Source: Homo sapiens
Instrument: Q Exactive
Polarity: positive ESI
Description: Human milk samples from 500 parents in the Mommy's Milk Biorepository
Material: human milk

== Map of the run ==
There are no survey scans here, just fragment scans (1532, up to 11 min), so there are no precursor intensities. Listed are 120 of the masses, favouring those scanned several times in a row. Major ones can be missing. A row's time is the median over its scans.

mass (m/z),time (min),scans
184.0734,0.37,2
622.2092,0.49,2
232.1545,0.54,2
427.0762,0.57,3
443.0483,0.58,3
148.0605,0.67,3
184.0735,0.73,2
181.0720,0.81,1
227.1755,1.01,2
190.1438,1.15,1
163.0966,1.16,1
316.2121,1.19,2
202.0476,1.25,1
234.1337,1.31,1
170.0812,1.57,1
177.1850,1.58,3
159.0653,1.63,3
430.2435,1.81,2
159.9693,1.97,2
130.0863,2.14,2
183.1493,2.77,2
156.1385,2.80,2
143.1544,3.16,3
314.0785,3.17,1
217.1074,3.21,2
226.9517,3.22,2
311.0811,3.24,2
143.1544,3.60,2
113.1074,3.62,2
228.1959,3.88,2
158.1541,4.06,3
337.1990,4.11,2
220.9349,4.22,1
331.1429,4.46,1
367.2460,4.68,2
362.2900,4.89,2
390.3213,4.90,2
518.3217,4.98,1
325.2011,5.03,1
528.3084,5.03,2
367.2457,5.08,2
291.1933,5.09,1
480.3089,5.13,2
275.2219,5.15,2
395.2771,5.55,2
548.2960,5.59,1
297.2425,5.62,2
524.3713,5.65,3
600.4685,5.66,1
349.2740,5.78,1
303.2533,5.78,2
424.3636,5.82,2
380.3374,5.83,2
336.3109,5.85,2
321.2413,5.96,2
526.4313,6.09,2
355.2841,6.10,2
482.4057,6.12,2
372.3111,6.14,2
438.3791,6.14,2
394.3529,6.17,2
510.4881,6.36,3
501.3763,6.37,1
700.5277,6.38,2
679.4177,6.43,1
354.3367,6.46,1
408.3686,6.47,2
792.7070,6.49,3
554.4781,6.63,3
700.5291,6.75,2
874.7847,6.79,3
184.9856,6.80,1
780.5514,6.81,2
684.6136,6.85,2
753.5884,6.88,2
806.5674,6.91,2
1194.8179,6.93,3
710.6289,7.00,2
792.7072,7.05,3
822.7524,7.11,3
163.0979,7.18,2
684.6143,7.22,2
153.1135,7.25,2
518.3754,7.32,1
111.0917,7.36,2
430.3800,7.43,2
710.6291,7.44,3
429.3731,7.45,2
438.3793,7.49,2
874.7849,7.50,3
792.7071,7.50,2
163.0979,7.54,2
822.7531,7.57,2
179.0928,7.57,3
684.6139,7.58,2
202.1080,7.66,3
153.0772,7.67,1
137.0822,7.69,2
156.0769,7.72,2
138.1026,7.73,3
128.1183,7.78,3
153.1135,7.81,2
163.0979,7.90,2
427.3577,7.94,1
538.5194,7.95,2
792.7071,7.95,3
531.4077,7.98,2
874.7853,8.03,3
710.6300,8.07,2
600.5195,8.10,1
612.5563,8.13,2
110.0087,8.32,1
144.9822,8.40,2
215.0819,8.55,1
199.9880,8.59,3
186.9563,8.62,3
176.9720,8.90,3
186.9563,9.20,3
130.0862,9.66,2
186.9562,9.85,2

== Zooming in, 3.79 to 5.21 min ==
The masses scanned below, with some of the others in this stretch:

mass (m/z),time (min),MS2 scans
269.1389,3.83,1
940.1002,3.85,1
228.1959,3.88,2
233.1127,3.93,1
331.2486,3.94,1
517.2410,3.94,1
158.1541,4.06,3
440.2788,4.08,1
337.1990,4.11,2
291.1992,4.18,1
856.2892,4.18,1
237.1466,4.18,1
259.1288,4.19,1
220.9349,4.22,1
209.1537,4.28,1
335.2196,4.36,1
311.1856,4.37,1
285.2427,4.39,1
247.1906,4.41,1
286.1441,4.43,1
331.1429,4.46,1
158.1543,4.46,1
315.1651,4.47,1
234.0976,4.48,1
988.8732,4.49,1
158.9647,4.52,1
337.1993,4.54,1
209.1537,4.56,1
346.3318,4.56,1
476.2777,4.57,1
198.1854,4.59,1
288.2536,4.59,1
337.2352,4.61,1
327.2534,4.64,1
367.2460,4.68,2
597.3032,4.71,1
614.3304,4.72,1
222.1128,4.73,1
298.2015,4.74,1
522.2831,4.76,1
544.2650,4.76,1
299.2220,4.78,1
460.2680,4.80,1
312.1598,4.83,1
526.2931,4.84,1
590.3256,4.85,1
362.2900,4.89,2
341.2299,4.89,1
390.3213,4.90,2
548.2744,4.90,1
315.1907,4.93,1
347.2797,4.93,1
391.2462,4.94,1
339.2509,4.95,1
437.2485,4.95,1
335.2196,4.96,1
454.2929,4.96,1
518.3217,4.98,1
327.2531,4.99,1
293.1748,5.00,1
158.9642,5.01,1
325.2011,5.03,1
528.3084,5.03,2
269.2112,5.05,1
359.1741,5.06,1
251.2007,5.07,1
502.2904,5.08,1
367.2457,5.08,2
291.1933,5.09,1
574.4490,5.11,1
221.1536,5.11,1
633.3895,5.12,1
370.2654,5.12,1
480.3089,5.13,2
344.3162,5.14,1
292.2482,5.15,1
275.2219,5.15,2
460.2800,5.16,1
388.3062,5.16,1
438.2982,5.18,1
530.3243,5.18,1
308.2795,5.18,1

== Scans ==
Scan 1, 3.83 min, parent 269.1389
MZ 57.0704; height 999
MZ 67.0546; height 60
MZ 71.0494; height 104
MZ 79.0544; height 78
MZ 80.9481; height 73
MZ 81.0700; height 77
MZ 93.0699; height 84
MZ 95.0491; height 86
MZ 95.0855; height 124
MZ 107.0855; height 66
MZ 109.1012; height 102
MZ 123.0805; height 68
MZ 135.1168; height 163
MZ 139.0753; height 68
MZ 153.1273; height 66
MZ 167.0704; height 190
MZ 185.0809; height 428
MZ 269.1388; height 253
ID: Low-mass fragments fit 167.0704 C9H11O3+, 135.1168 C10H15+, 95.0855 C7H11+, 71.0494 C4H7O+, 57.0704 C4H9+. Ranked ion formulas (unconfirmed): C14H21O5+ 0.58. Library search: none.

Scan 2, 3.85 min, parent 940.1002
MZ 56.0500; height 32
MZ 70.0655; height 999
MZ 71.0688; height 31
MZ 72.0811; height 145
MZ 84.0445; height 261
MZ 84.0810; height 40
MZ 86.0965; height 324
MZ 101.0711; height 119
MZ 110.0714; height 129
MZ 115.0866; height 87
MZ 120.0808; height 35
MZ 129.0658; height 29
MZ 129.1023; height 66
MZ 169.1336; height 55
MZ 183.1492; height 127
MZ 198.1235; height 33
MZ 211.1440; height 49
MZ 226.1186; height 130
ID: Low-mass fragments fit 110.0714 C5H8N3+, 86.0965 C5H12N+, 84.0445 C4H6NO+, 72.0811 C4H10N+, 70.0655 C4H8N+. No confident formula. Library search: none.

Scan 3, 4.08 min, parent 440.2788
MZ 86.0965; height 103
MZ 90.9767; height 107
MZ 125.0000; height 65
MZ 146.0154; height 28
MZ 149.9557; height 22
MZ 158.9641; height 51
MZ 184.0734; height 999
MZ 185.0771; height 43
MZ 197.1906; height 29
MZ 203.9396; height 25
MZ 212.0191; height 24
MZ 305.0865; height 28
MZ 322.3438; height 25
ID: C20H43NO7P+; most likely C20H42NO7P as [M+H]+. No structure assigned. Class: Glycerophospholipids.

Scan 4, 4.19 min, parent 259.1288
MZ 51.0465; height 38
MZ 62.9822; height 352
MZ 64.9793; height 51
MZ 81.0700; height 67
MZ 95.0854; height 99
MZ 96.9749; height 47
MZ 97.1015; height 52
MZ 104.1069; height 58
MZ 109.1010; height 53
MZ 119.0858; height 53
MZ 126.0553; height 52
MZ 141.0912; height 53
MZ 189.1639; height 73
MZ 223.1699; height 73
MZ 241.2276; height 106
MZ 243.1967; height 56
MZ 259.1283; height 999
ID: Low-mass fragments fit 141.0912 C8H13O2+, 109.1010 C8H13+, 104.1069 C5H14NO+, 95.0854 C7H11+, 81.0700 C6H9+. No confident formula. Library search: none.

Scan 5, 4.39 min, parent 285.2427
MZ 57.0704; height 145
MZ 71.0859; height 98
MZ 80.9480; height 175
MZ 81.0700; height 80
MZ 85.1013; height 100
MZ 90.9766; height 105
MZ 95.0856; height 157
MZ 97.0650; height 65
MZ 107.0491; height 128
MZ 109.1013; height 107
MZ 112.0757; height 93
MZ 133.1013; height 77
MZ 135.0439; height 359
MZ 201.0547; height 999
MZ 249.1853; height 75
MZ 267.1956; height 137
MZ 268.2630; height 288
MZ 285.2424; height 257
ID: Ion formula probably C17H33O3+. The call may need more than this one scan. Much of the strong signal is not assigned to this ion.

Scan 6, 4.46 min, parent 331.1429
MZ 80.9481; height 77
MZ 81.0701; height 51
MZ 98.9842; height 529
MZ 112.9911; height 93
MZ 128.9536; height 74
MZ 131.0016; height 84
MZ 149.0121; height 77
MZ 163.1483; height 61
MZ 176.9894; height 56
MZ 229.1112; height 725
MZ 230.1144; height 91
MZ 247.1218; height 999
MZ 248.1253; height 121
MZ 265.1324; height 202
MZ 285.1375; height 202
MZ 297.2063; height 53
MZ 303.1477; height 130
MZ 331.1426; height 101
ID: Losses from the precursor: CO to 303.1477, CH2O2 to 285.1375. Low-mass fragments fit 163.1483 C12H19+, 81.0701 C6H9+. No confident formula. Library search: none.

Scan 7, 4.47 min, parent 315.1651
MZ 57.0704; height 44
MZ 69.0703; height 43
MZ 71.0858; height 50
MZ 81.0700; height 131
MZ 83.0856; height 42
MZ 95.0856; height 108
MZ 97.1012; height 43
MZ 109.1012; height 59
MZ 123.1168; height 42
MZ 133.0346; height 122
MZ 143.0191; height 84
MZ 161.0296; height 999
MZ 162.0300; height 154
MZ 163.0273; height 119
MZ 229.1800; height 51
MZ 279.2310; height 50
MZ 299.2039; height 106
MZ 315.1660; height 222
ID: Low-mass fragments fit 109.1012 C8H13+, 95.0856 C7H11+, 81.0700 C6H9+, 71.0858 C5H11+. No confident formula. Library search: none.

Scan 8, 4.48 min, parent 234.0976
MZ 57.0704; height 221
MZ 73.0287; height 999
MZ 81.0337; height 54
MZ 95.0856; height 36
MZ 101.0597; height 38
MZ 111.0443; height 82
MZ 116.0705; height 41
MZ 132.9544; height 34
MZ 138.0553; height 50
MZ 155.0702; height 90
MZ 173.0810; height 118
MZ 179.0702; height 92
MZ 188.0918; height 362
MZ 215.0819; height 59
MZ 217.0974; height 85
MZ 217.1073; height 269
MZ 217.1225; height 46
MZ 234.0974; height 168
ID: Ion formula C9H16NO6+; adduct and structure open.
Candidates for C9H15NO6 [M+H]+, with the chance of each:
- 17% 2-[bis(2-formyloxyethyl)amino]ethyl formate, O=COCCN(CCOC=O)CCOC=O
- 4% 2-[(1-carboxy-2-methylpropyl)amino]butanedioic acid, CC(C)C(NC(CC(=O)O)C(=O)O)C(=O)O
- 3% 2-[[(1S)-1-carboxyethyl]amino]hexanedioic acid, CC(NC(CCCC(=O)O)C(=O)O)C(=O)O
- 76% other

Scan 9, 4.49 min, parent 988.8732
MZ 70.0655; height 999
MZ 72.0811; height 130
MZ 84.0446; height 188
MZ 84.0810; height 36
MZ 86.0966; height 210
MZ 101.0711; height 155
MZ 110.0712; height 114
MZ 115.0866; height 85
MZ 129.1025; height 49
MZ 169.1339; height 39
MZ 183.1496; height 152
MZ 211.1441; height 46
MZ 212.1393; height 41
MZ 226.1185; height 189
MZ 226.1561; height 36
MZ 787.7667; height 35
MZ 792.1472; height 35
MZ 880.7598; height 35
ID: Low-mass fragments fit 101.0711 C4H9N2O+, 86.0966 C5H12N+, 84.0446 C4H6NO+, 72.0811 C4H10N+, 70.0655 C4H8N+. No confident formula. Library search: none.

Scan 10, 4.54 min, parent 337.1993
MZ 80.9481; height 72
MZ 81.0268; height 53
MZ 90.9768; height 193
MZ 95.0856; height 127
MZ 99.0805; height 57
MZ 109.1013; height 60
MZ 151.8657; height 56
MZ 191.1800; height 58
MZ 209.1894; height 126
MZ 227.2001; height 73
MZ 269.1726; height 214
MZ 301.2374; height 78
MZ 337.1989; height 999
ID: Low-mass fragments fit 109.1013 C8H13+, 99.0805 C6H11O+, 95.0856 C7H11+. No confident formula. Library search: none.

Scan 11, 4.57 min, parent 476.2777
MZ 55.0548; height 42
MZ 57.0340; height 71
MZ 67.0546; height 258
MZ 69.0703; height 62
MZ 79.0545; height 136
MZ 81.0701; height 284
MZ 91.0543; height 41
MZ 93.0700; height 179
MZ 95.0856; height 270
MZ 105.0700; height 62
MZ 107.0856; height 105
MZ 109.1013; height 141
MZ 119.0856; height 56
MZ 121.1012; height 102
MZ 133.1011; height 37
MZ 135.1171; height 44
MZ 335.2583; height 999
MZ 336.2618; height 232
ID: Level 3: LPE 18:3 | C23H42NO7P | [M+H]+. The chain is known only by its carbons and double bonds.

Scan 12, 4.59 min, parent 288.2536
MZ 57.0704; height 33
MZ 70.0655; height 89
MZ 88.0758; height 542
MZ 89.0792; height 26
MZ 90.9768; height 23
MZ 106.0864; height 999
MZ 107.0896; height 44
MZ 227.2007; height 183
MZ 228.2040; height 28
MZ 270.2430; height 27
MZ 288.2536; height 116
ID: Neutral formula C16H33NO3 ([M+H]+); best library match Lauryl diethanolamide, SMILES CCCCCCCCCCCC(=O)N(CCO)CCO. Branching and double-bond position are not determined by this spectrum. Class: Lipids and lipid-like molecules / Fatty Acyls.

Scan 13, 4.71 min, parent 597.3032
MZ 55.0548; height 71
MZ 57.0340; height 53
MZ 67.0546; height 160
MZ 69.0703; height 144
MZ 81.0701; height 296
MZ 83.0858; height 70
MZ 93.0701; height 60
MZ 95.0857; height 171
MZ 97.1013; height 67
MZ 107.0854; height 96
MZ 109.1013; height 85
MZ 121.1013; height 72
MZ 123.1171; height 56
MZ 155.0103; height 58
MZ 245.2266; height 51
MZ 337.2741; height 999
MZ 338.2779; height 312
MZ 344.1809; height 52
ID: Tentatively the lipid LPI 18:2 (C27H49O12P, [M+H]+).

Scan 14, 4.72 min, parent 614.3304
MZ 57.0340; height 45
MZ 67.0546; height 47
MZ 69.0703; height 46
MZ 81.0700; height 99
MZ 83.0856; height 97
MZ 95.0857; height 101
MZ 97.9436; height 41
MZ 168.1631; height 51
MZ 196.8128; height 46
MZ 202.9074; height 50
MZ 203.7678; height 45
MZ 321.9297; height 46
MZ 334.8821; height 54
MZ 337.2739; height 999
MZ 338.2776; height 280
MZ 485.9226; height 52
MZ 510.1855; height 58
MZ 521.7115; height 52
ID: Comes out with scan 13, and the two masses fit one molecule, C27H49O12P, as [M+H]+ there and [M+NH4]+ here. Tentatively the lipid LPI 18:2 (C27H49O12P, [M+NH4]+). This ion alone may not settle the call.

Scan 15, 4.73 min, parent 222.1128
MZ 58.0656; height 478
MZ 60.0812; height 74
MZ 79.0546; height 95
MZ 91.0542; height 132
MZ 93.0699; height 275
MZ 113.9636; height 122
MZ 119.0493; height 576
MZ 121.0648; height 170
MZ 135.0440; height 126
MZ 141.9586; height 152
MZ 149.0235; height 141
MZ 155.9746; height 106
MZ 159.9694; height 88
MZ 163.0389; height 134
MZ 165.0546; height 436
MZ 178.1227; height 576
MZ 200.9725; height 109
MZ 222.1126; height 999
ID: Ion formula C12H16NO3+; adduct and structure open.

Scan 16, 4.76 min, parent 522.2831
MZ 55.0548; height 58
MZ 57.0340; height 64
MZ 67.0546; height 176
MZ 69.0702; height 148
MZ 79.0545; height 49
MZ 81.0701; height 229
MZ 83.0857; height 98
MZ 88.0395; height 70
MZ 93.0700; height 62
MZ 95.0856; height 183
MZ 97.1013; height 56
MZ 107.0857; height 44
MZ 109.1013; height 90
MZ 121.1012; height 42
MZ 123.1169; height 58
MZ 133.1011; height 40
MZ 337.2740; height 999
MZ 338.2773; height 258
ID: Ion formula C24H45NO9P+; adduct and structure open. Class: Glycerophospholipids.

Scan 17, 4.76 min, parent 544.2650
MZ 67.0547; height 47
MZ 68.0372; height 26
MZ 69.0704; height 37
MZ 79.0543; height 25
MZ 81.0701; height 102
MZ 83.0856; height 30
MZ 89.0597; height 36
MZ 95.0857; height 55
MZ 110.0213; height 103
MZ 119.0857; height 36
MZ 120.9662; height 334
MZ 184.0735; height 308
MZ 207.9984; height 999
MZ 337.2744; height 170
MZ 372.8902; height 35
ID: Likely the lipid LPS 18:2 (C24H44NO9P, [M+Na]+).

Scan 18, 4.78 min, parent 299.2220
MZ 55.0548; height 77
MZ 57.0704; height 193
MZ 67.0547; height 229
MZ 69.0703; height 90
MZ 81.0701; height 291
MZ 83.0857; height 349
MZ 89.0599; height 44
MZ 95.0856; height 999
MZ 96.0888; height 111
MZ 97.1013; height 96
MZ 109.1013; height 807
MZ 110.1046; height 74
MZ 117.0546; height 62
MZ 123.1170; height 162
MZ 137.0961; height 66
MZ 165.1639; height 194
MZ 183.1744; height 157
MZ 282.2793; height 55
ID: Ion formula C17H31O4+; adduct and structure open.

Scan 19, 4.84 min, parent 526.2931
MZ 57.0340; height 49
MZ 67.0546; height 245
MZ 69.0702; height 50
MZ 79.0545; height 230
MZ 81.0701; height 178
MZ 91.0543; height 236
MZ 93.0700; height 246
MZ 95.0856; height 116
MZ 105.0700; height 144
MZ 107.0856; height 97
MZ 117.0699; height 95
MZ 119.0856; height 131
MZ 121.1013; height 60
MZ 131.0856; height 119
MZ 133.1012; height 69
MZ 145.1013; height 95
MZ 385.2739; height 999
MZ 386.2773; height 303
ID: lysophosphatidylethanolamine; LPE 22:6; C27H44NO7P; [M+H]+. Double-bond position and branching are not determined.

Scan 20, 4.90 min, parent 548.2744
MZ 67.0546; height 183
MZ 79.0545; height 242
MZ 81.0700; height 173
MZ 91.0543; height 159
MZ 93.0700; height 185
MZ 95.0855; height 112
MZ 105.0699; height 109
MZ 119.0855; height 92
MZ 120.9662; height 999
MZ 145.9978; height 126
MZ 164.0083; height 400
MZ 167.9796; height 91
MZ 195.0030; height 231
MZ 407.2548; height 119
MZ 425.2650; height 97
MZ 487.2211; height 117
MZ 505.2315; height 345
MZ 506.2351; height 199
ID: Elutes with scan 19, and together they fit one molecule, C27H44NO7P, as [M+H]+ there and [M+Na]+ here. So this ion is probably C27H44NNaO7P+.

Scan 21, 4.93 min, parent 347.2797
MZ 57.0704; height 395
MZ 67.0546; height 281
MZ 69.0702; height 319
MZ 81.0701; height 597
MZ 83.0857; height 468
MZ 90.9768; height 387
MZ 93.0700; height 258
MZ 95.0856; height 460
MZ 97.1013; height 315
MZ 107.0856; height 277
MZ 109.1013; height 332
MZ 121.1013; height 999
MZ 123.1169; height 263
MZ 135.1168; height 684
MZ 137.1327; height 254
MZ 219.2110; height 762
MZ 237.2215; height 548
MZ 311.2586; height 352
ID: Losses from the precursor: 2 H2O to 311.2586. Likely the lipid MG 16:0;O (C19H38O5, [M+H]+).

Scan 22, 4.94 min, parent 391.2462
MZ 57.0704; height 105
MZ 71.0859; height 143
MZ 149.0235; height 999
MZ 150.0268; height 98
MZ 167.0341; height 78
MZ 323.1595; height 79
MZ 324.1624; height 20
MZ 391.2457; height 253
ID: Low-mass fragments fit 71.0859 C5H11+, 57.0704 C4H9+. Ranked ion formulas (unconfirmed): C21H36NaO5+ 0.13. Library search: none.

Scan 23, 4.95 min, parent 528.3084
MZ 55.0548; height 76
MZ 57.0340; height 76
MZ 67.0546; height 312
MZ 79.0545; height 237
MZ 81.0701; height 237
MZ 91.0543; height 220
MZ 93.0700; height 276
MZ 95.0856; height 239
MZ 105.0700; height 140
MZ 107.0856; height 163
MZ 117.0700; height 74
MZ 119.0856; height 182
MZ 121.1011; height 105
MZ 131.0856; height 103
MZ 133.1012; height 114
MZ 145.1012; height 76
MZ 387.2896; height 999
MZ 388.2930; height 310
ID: Fragments are those of a lysophosphatidylethanolamine. Mass fits LPE 22:5, C27H46NO7P, as [M+H]+.

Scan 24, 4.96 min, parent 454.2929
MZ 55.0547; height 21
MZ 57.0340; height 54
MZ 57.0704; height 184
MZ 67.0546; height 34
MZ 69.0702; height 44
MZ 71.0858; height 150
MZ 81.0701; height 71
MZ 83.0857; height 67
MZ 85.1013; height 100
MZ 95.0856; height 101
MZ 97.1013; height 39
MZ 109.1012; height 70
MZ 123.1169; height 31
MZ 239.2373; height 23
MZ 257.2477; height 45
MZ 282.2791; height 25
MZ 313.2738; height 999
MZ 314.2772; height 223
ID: Lipid: LPE 16:0 (C21H44NO7P, [M+H]+).

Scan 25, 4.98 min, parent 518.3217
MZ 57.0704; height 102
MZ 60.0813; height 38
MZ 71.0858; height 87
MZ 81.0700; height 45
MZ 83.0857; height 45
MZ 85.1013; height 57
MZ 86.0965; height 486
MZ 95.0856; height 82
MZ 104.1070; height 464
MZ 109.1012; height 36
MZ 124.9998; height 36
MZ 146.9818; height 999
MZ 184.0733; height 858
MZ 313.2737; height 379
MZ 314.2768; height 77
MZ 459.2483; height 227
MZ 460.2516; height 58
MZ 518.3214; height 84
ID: Tentative: LPC 16:0 (C24H50NO7P, [M+Na]+). Belongs to lysophosphatidylcholine.

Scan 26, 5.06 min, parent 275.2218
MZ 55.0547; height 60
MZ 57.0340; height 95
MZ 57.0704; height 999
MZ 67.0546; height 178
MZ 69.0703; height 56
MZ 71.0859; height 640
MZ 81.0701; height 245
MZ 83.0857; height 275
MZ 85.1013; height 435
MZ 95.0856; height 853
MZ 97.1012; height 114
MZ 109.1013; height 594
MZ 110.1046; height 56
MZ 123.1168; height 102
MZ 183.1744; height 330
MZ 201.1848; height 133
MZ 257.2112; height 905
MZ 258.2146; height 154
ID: Lipid MG 12:0 (C15H30O4, [M+H]+); chains and positions are not fixed.

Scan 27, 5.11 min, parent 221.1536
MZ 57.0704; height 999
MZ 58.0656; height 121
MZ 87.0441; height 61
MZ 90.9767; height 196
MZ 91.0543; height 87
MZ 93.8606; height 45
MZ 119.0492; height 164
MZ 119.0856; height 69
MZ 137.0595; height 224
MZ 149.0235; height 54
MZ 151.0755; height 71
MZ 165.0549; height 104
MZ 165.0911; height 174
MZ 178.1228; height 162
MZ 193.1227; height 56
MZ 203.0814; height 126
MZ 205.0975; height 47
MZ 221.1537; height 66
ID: Losses from the precursor: C4H8 to 165.0911. Likely 2,6-Di-tert-butyl-1,4-benzoquinone, CC(C)(C)C1=CC(=O)C=C(C(C)(C)C)C1=O (C14H20O2, [M+H]+).
Candidates for C14H20O2 [M+H]+, with the chance of each:
- 81% 2,6-Di-tert-butyl-1,4-benzoquinone, CC(C)(C)C1=CC(=O)C=C(C(C)(C)C)C1=O
- 7% CC(C)(C)C1=CC(=O)C(C(C)(C)C)=CC1=O
- 12% other

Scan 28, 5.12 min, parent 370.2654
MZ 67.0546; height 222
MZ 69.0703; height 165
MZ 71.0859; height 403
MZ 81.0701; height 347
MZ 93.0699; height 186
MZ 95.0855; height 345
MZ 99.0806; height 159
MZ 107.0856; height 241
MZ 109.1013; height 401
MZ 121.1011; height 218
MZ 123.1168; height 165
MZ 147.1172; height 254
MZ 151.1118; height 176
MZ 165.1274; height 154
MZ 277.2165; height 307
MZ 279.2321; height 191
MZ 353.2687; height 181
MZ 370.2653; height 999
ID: Low-mass fragments fit 147.1172 C11H15+, 109.1013 C8H13+, 95.0855 C7H11+, 81.0701 C6H9+, 71.0859 C5H11+. No confident formula. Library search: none.

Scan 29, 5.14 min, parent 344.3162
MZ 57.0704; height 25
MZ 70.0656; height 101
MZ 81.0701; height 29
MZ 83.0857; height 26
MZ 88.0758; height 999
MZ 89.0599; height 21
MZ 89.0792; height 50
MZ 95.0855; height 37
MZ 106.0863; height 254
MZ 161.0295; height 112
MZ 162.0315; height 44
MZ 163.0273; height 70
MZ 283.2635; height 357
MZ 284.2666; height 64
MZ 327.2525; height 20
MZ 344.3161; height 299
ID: Tentatively N,N-bis(2-hydroxyethyl)hexadecanamide, CCCCCCCCCCCCCCCC(=O)N(CCO)CCO or a related isomer (C20H41NO3, [M+H]+). Class: Fatty Acyls.

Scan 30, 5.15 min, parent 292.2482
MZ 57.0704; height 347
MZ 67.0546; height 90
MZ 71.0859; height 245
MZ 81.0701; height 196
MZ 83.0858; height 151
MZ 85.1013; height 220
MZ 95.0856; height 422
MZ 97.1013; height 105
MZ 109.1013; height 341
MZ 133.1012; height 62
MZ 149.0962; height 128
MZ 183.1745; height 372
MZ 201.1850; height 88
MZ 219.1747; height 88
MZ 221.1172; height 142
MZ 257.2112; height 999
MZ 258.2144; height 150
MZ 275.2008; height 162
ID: Comes out with scan 26, and together they fit one molecule, C15H30O4, as [M+H]+ there and [M+NH4]+ here. Losses from the precursor: H2O + NH3 to 257.2112. Likely the lipid MG 12:0 (C15H30O4, [M+NH4]+).

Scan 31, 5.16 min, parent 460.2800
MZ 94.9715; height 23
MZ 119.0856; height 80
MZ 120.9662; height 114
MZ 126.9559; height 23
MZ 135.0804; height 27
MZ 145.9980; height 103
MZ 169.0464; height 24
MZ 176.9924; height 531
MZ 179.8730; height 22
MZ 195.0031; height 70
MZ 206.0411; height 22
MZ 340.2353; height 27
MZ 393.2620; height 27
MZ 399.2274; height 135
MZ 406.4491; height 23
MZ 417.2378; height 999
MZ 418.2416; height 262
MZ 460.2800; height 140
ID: Tentatively the lipid LPE O-16:1 (C21H44NO6P, [M+Na]+).

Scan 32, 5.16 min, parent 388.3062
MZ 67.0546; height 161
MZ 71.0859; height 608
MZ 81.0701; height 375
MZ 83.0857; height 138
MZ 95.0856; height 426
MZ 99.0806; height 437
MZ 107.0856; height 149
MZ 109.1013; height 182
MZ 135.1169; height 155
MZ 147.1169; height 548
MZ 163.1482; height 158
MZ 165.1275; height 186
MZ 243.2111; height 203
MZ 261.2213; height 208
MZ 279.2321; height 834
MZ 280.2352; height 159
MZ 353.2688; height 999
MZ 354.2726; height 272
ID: Losses from the precursor: H2O + NH3 to 353.2688. C21H42NO5+; most likely C21H38O5 as [M+NH4]+. No structure assigned.

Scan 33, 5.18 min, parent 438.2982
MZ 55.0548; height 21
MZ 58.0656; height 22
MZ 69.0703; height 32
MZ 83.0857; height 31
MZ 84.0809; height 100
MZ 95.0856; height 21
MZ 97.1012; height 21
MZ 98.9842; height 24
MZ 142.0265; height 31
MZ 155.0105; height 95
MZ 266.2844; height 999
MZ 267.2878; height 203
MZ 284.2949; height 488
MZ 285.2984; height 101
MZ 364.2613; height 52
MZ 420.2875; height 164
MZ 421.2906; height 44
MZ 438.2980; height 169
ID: Comes out with scan 31, and the two masses fit one molecule, C21H44NO6P, as [M+Na]+ there and [M+H]+ here. LPE O-16:1, C21H44NO6P, [M+H]+ (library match). The chain is known only by its carbons and double bonds. Compound class: ether lysophosphatidylethanolamine.

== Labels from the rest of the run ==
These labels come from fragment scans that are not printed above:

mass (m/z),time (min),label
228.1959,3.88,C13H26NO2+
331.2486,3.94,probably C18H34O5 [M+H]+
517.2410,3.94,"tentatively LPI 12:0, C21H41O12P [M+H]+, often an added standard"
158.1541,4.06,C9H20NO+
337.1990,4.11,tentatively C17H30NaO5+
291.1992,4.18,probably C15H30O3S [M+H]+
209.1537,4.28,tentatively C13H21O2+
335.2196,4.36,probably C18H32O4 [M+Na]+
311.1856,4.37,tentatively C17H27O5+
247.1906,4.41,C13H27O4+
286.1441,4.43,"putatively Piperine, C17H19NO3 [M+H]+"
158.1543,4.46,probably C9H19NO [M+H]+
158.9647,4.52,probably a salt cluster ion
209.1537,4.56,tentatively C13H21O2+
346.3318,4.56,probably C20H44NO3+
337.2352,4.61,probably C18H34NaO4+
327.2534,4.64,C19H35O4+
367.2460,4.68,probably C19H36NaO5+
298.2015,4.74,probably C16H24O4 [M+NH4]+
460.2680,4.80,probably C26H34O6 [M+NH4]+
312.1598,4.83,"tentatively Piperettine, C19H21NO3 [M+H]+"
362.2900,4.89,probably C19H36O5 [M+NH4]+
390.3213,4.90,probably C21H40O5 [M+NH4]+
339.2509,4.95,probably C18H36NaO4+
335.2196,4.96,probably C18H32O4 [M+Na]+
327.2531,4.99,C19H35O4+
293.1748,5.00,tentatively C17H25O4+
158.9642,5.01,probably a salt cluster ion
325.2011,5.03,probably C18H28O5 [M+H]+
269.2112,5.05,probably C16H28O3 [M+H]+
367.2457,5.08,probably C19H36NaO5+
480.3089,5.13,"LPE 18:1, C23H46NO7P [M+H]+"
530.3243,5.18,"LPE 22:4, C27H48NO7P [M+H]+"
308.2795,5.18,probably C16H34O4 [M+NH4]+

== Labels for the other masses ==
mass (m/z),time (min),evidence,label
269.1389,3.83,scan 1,unassigned
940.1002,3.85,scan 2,unassigned
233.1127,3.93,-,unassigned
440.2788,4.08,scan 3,probably C20H42NO7P [M+H]+
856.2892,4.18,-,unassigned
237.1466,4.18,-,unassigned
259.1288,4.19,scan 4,unassigned
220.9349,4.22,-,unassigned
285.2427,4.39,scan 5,tentatively C17H33O3+ (the spectrum may be mixed)
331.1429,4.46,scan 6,unassigned
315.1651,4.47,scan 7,unassigned
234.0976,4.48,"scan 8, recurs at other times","C9H16NO6+ (perhaps background, or a peak's tail)"
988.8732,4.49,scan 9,unassigned
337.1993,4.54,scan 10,unassigned
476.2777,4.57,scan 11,"LPE 18:3, C23H42NO7P [M+H]+"
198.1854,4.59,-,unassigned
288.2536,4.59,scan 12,"putatively Lauryl diethanolamide or an isomer, C16H33NO3 [M+H]+, usually a lab contaminant"
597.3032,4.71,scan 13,"tentatively LPI 18:2, C27H49O12P [M+H]+"
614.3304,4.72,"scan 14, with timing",probably [M+NH4]+ of the molecule that gives 597.3032 (tentatively LPI 18:2)
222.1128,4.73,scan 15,C12H16NO3+
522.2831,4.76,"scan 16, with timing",probably [M+H]+ of the molecule that gives 544.2650 (likely LPS 18:2)
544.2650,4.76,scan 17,"likely LPS 18:2, C24H44NO9P [M+Na]+"
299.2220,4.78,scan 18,C17H31O4+
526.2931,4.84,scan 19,"LPE 22:6, C27H44NO7P [M+H]+"
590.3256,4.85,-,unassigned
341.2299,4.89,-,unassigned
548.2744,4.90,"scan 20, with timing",probably [M+Na]+ of the molecule that gives 526.2931 (LPE 22:6)
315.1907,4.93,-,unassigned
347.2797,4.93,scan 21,"likely MG 16:0;O, C19H38O5 [M+H]+"
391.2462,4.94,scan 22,unassigned
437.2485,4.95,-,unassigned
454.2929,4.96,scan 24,"LPE 16:0, C21H44NO7P [M+H]+"
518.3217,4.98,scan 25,"tentatively LPC 16:0 or an isomer, C24H50NO7P [M+Na]+"
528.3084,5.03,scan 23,"LPE 22:5, C27H46NO7P [M+H]+"
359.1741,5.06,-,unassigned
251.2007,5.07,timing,probably [M+H-H2O]+ of the molecule that gives 269.2112 (C16H28O3)
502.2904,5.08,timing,probably [M+Na]+ of the molecule that gives 480.3089 (LPE 18:1)
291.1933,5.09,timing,probably [M+Na]+ of the molecule that gives 269.2112 (C16H28O3)
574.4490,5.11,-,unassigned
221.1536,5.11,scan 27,"likely 2,6-Di-tert-butyl-1,4-benzoquinone, C14H20O2 [M+H]+, usually a lab contaminant"
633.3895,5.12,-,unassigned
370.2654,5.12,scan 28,unassigned
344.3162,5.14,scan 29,"tentatively N,N-bis(2-hydroxyethyl)hexadecanamide or an isomer, C20H41NO3 [M+H]+, usually a lab contaminant"
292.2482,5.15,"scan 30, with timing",probably [M+NH4]+ of the molecule that gives 275.2219 (MG 12:0)
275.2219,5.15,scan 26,"MG 12:0, C15H30O4 [M+H]+"
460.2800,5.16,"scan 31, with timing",probably [M+Na]+ of the molecule that gives 438.2982 (putatively LPE O-16:1)
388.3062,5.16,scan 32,probably C21H38O5 [M+NH4]+
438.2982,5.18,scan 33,"putatively LPE O-16:1, C21H44NO6P [M+H]+"

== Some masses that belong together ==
- At 4.71 min, 2 masses probably come from one molecule, tentatively LPI 18:2 (C27H49O12P): 597.3032 [M+H]+ and 614.3304 [M+NH4]+.
- At 4.76 min, 2 masses probably come from one molecule, likely LPS 18:2 (C24H44NO9P): 544.2650 [M+Na]+ and 522.2831 [M+H]+.
- At 4.84 min, 2 masses probably come from one molecule, LPE 22:6 (C27H44NO7P): 526.2931 [M+H]+ and 548.2744 [M+Na]+.
- At 5.05 min, 3 masses probably come from one molecule, C16H28O3: 269.2112 [M+H]+, 291.1933 [M+Na]+ and 251.2007 [M+H-H2O]+.
- At 5.13 min, 2 masses probably come from one molecule, LPE 18:1 (C23H46NO7P): 480.3089 [M+H]+ and 502.2904 [M+Na]+.
- At 5.15 min, 2 masses probably come from one molecule, MG 12:0 (C15H30O4): 275.2219 [M+H]+ and 292.2482 [M+NH4]+.
- At 5.18 min, 2 masses probably come from one molecule, putatively LPE O-16:1 (C21H44NO6P): 438.2982 [M+H]+ and 460.2800 [M+Na]+.